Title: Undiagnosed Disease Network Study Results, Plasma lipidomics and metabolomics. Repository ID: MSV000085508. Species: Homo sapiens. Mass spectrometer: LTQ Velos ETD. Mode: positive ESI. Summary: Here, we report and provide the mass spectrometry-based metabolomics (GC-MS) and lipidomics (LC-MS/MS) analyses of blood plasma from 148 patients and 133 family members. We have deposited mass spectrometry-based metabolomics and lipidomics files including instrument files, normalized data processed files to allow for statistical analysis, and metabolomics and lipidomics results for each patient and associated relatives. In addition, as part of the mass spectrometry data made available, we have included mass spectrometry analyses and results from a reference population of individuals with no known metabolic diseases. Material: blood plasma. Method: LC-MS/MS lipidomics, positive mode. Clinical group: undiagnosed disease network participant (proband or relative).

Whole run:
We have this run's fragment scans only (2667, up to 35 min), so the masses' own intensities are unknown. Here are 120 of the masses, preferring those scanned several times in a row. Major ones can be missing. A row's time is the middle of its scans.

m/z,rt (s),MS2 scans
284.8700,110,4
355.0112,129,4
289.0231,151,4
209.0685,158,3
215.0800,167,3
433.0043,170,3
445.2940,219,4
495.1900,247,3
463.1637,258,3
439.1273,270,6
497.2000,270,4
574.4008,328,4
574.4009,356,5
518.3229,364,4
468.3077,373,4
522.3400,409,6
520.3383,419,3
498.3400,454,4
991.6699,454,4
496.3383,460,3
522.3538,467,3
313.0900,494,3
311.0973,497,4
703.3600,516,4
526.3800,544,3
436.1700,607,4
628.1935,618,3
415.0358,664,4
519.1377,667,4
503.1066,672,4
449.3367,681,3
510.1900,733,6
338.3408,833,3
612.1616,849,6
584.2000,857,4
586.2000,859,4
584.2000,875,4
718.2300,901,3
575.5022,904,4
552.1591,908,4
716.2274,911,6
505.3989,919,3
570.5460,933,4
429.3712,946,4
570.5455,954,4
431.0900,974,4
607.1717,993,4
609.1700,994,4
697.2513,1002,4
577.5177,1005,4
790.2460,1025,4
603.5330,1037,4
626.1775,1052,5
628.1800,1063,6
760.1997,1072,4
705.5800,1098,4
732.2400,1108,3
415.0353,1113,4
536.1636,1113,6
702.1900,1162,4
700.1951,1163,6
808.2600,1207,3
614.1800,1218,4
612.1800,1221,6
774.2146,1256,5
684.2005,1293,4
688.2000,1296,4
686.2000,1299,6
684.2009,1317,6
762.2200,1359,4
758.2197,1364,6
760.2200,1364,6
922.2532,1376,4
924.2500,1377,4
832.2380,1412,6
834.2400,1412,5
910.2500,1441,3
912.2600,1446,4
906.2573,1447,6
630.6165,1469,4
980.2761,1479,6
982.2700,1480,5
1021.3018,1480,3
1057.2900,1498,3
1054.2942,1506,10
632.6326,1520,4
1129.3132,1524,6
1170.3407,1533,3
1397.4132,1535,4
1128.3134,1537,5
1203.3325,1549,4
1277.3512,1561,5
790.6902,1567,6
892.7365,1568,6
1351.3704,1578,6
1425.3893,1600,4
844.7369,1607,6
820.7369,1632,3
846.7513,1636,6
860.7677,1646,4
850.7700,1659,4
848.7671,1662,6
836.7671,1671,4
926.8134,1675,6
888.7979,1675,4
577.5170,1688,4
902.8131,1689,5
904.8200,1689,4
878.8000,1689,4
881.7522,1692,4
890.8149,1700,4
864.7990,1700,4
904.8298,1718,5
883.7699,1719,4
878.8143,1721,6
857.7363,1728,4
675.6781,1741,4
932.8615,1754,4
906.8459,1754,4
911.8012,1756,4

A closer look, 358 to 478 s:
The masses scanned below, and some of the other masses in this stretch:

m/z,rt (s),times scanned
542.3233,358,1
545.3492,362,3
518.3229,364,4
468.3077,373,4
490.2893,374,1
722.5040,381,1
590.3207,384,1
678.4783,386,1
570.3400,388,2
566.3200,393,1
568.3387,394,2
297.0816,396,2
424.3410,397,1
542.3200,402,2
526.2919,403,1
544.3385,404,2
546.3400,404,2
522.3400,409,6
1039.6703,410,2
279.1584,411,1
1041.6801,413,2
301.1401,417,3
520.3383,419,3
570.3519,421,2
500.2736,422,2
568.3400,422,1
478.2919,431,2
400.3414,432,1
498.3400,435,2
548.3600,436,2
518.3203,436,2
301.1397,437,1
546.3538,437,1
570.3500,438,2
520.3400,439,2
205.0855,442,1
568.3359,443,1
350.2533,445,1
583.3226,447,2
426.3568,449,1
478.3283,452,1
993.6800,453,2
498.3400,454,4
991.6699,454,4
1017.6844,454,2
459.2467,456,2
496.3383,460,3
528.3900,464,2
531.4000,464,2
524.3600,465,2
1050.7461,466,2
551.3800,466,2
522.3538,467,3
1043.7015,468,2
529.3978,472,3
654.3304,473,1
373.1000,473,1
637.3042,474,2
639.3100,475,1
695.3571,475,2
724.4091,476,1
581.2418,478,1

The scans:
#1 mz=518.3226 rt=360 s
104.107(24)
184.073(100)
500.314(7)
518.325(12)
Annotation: [M+H]+ of LPC 18:3, C26H48NO7P (rule-based lipid annotation).
Peaks: 104.107 C5H14NO+; 184.073 C5H15NO4P+; 500.314 C26H47NO6P+ loss of H2O; 518.325 C26H49NO7P+ precursor

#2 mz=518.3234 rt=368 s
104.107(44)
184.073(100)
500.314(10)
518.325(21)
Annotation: Fragments are those of a lysophosphatidylcholine. Mass fits LPC 18:3, C26H48NO7P, as [M+H]+.
Peaks: 104.107 C5H14NO+; 184.073 C5H15NO4P+; 500.314 C26H47NO6P+ loss of H2O; 518.325 C26H49NO7P+ precursor

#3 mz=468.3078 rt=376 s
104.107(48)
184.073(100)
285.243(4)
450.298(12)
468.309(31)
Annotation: lysophosphatidylcholine; LPC 14:0; C22H46NO7P; [M+H]+.
Peaks: 104.107 C5H14NO+; 184.073 C5H15NO4P+; 285.243 C17H33O3+; 450.298 C22H45NO6P+ loss of H2O; 468.309 C22H47NO7P+ precursor

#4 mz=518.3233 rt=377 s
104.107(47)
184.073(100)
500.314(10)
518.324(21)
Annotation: Level 3: LPC 18:3 | C26H48NO7P | [M+H]+.
Peaks: 104.107 C5H14NO+; 184.073 C5H15NO4P+; 500.314 C26H47NO6P+ loss of H2O; 518.324 C26H49NO7P+ precursor

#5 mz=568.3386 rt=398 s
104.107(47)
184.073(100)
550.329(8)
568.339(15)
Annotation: Fragments are those of a lysophosphatidylcholine. Mass fits LPC 22:6, C30H50NO7P, as [M+H]+.
Peaks: 104.107 C5H14NO+; 184.073 C5H15NO4P+; 550.329 C30H49NO6P+ loss of H2O; 568.339 C30H51NO7P+ precursor

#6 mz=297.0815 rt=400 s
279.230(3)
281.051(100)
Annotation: Tentatively Fluzinamide, CNC(=O)N1CC(Oc2cccc(C(F)(F)F)c2)C1 (C12H13F3N2O2, [M+Na]+). Estimated probability 0.62.
Candidates for C12H13F3N2O2 [M+Na]+, with the chance of each: Fluzinamide, CNC(=O)N1CC(Oc2cccc(C(F)(F)F)c2)C1 (62%); something else (38%)
Peaks: 281.051 C11H9F3N2NaO2+ loss of CH4

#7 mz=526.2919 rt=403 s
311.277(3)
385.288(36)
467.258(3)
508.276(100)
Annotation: Tentative composition C27H45NO7P+. This scan alone may not settle the call.

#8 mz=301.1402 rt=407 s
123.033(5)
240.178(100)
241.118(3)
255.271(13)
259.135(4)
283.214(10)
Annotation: Composition C16H22NaO4+; not identified further. Another ion of the same compound would help confirm this.

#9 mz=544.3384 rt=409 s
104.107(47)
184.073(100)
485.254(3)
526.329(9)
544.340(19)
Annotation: Lipid: LPC 20:4 (C28H50NO7P, [M+H]+). Double-bond position and branching are not determined.
Peaks: 104.107 C5H14NO+; 184.073 C5H15NO4P+; 526.329 C28H49NO6P+ loss of H2O; 544.340 C28H51NO7P+ precursor

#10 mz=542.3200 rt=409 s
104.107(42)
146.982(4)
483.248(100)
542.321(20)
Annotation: C26H50NNaO7P+; most likely C26H50NO7P as [M+Na]+. No structure assigned. Estimated probability 0.99. Likely class: Glycerophospholipids.
Peaks: 104.107 C5H14NO+; 146.982 C2H5NaO4P+; 483.248 C23H41NaO7P+ loss of C3H9N; 542.321 C26H50NNaO7P+ precursor

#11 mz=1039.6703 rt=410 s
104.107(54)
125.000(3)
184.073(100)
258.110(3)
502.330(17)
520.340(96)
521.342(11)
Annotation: Tentative composition C52H101N2O14P2+. Estimated probability 0.84. Likely class: Glycerophospholipids.
Peaks: 104.107 C5H14NO+; 184.073 C5H15NO4P+

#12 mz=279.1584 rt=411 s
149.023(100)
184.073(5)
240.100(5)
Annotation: [M+H]+ of C16H22O4; a weak lead is Dibutyl phthalate, CCCCOC(=O)c1ccccc1C(=O)OCCCC or something close to it. Estimated probability 0.51. Likely class: Benzene and substituted derivatives.
Peaks: 149.023 C8H5O3+

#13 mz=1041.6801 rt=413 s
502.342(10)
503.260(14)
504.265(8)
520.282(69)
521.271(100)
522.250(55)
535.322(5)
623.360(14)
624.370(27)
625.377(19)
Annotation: Tentative composition C52H101N2O14P2+. What was isolated is the M+2 isotope of that ion.

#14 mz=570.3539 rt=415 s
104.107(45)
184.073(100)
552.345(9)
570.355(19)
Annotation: Fragments are those of a lysophosphatidylcholine. Mass fits LPC 22:5, C30H52NO7P, as [M+H]+. Double-bond position and branching are not determined.
Peaks: 104.107 C5H14NO+; 184.073 C5H15NO4P+; 552.345 C30H51NO6P+ loss of H2O; 570.355 C30H53NO7P+ precursor

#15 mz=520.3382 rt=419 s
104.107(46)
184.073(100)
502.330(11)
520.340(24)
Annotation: Fragments are those of a lysophosphatidylcholine. Mass fits LPC 18:2, C26H50NO7P, as [M+H]+.
Peaks: 104.107 C5H14NO+; 184.073 C5H15NO4P+; 502.330 C26H49NO6P+ loss of H2O; 520.340 C26H51NO7P+ precursor

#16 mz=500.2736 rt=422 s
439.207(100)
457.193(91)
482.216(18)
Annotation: Composition C23H44NNaO7P+; not identified further. This scan alone may not settle the call. Much of the strong signal is not assigned to this ion.

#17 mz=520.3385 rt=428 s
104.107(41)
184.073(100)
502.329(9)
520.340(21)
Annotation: Level 3: LPC 18:2 | C26H50NO7P | [M+H]+.
Peaks: 104.107 C5H14NO+; 184.073 C5H15NO4P+; 502.329 C26H49NO6P+ loss of H2O; 520.340 C26H51NO7P+ precursor

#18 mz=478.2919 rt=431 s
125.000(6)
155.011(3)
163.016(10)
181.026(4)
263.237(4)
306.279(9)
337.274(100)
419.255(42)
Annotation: lysophosphatidylethanolamine; LPE 18:2; C23H44NO7P; [M+H]+.
Peaks: 163.016 C5H8O4P+; 181.026 C5H10O5P+; 263.237 C18H31O+; 306.279 C20H36NO+; 337.274 C21H37O3+; 419.255 C21H40O6P+ loss of C2H5NO

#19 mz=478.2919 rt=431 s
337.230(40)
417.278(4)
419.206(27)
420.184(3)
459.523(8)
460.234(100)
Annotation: Composition C23H45NO7P+; not identified further. This scan alone may not settle the call.

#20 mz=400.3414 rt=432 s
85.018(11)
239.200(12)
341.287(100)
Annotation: Composition C23H46NO4+; not identified further. Much of the strong signal is not assigned to this ion.

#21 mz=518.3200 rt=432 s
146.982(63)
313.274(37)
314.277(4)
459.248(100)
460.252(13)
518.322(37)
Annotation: A weak lead: LPC 16:0, C24H50NO7P, [M+Na]+. Estimated probability 0.64.
Peaks: 146.982 C2H5NaO4P+; 313.274 C19H37O3+; 459.248 C21H41NaO7P+ loss of C3H9N; 518.322 C24H50NNaO7P+ precursor

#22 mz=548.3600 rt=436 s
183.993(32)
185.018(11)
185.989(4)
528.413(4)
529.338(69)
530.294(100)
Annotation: Composition C28H53NO7P+; not identified further. What was isolated is the M+2 isotope of that ion.

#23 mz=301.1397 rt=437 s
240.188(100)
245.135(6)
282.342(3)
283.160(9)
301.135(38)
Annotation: Composition C16H22NaO4+; not identified further. Another ion of the same compound would help confirm this.

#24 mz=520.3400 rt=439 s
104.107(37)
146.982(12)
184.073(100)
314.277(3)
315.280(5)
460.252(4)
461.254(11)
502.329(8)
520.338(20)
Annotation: A weak lead: LPC 18:2, C26H50NO7P, [M+H]+. Estimated probability 0.60.
Peaks: 104.107 C5H14NO+; 184.073 C5H15NO4P+; 502.329 C26H49NO6P+ loss of H2O; 520.338 C26H51NO7P+ precursor

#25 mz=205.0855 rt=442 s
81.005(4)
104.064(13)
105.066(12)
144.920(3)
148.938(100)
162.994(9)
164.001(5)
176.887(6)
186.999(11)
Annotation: Tentative composition C12H13O3+. This scan alone may not settle the call. Much of the strong signal is not assigned to this ion.

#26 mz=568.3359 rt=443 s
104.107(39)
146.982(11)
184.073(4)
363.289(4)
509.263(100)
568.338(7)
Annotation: C28H52NNaO7P+; most likely C28H52NO7P as [M+Na]+. No structure assigned. Estimated probability 0.93. Likely class: Glycerophospholipids.
Peaks: 104.107 C5H14NO+; 146.982 C2H5NaO4P+; 509.263 C25H43NaO7P+ loss of C3H9N; 568.338 C28H52NNaO7P+ precursor

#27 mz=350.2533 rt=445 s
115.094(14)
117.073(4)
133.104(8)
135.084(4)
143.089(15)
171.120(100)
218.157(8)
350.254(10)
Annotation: Formula candidates: C18H40NOS2+, score 0.15. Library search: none.

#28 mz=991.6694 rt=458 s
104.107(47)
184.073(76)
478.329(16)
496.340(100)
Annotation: Composition C48H101N2O14P2+; not identified further. Estimated probability 0.99. Likely class: Glycerophospholipids.
Peaks: 104.107 C5H14NO+; 184.073 C5H15NO4P+

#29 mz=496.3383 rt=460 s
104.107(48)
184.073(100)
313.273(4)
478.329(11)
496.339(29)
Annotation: [M+H]+ of LPC 16:0, C24H50NO7P (rule-based lipid annotation).
Peaks: 104.107 C5H14NO+; 184.073 C5H15NO4P+; 478.329 C24H49NO6P+ loss of H2O; 496.339 C24H51NO7P+ precursor

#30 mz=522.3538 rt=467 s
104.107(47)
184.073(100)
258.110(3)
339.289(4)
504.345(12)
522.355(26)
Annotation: Level 3: LPC 18:1 | C26H52NO7P | [M+H]+.
Peaks: 104.107 C5H14NO+; 184.073 C5H15NO4P+; 504.345 C26H51NO6P+ loss of H2O; 522.355 C26H53NO7P+ precursor

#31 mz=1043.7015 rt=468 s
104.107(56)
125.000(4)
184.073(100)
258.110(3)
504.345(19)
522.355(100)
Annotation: Elutes with scan 30, and together they fit one molecule, C26H52NO7P, as [M+H]+ there and [2M+H]+ here. The ion is then C52H105N2O14P2+.
Peaks: 104.107 C5H14NO+; 184.073 C5H15NO4P+

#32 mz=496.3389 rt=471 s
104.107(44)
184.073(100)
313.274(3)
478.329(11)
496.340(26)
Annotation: [M+H]+ of LPC 16:0, C24H50NO7P (rule-based lipid annotation).
Peaks: 104.107 C5H14NO+; 184.073 C5H15NO4P+; 478.329 C24H49NO6P+ loss of H2O; 496.340 C24H51NO7P+ precursor

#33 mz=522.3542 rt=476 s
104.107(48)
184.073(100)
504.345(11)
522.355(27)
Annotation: Lipid: LPC 18:1 (C26H52NO7P, [M+H]+). The chain is known only by its carbons and double bonds.
Peaks: 104.107 C5H14NO+; 184.073 C5H15NO4P+; 504.345 C26H51NO6P+ loss of H2O; 522.355 C26H53NO7P+ precursor

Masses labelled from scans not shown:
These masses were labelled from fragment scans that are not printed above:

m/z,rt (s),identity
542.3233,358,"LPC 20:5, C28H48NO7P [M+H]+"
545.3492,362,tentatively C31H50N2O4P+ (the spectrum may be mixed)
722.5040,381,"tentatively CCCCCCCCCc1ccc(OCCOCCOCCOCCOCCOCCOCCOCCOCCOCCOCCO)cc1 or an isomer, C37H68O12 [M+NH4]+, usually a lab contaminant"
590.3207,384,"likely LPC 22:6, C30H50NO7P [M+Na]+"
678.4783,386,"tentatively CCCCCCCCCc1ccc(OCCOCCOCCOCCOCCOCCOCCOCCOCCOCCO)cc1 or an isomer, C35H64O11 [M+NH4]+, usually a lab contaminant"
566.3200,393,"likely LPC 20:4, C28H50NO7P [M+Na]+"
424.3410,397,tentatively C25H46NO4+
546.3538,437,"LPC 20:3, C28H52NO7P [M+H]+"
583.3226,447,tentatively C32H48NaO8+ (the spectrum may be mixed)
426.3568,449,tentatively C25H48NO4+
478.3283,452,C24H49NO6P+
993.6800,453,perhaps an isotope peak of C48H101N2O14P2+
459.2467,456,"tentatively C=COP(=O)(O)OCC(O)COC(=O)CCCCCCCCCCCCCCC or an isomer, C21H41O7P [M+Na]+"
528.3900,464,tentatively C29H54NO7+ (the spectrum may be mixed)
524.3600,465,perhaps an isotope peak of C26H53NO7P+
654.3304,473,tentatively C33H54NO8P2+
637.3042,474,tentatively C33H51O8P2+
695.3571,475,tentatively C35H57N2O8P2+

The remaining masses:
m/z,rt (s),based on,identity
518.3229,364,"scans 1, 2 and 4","LPC 18:3, C26H48NO7P [M+H]+"
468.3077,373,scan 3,"LPC 14:0, C22H46NO7P [M+H]+"
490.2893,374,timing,probably [M+Na]+ of the molecule that gives 468.3077 (LPC 14:0)
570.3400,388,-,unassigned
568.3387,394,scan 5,"LPC 22:6, C30H50NO7P [M+H]+"
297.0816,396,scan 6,"tentatively Fluzinamide, C12H13F3N2O2 [M+Na]+"
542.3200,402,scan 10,probably C26H50NO7P [M+Na]+
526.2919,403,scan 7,tentatively C27H45NO7P+
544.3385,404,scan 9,"LPC 20:4, C28H50NO7P [M+H]+"
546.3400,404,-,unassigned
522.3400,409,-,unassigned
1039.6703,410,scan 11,tentatively C52H101N2O14P2+
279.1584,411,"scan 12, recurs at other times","tentatively Dibutyl phthalate or an isomer, C16H22O4 [M+H]+, usually a lab contaminant (perhaps background, or a peak's tail)"
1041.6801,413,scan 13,perhaps an isotope peak of C52H101N2O14P2+
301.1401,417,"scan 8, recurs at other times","probably C16H22NaO4+ (perhaps background, or a peak's tail)"
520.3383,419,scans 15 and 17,"LPC 18:2, C26H50NO7P [M+H]+"
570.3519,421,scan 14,"LPC 22:5, C30H52NO7P [M+H]+"
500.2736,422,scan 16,probably C23H44NNaO7P+ (the spectrum may be mixed)
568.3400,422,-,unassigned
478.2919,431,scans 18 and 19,"LPE 18:2, C23H44NO7P [M+H]+"
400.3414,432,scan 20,probably C23H46NO4+ (the spectrum may be mixed)
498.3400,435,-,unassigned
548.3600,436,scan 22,perhaps an isotope peak of C28H53NO7P+
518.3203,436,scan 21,"tentatively LPC 16:0, C24H50NO7P [M+Na]+"
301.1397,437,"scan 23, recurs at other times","probably C16H22NaO4+ (perhaps background, or a peak's tail)"
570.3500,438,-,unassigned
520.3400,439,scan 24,"tentatively LPC 18:2, C26H50NO7P [M+H]+"
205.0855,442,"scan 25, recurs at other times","tentatively C12H13O3+ (the spectrum may be mixed) (perhaps background, or a peak's tail)"
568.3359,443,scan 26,probably C28H52NO7P [M+Na]+
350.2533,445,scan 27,unassigned
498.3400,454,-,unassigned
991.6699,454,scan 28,C48H101N2O14P2+
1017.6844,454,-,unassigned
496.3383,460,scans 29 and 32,"LPC 16:0, C24H50NO7P [M+H]+"
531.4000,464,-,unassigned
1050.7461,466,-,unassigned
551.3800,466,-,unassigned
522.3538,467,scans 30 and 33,"LPC 18:1, C26H52NO7P [M+H]+"
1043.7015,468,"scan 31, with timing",probably [2M+H]+ of the molecule that gives 522.3538 (LPC 18:1)
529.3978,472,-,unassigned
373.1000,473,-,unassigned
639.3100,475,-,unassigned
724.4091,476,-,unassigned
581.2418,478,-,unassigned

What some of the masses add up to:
- At 373 s, 2 masses probably come from one molecule, LPC 14:0 (C22H46NO7P): 468.3077 [M+H]+ and 490.2893 [M+Na]+.
- At 467 s, 2 masses probably come from one molecule, LPC 18:1 (C26H52NO7P): 522.3538 [M+H]+ and 1043.7015 [2M+H]+.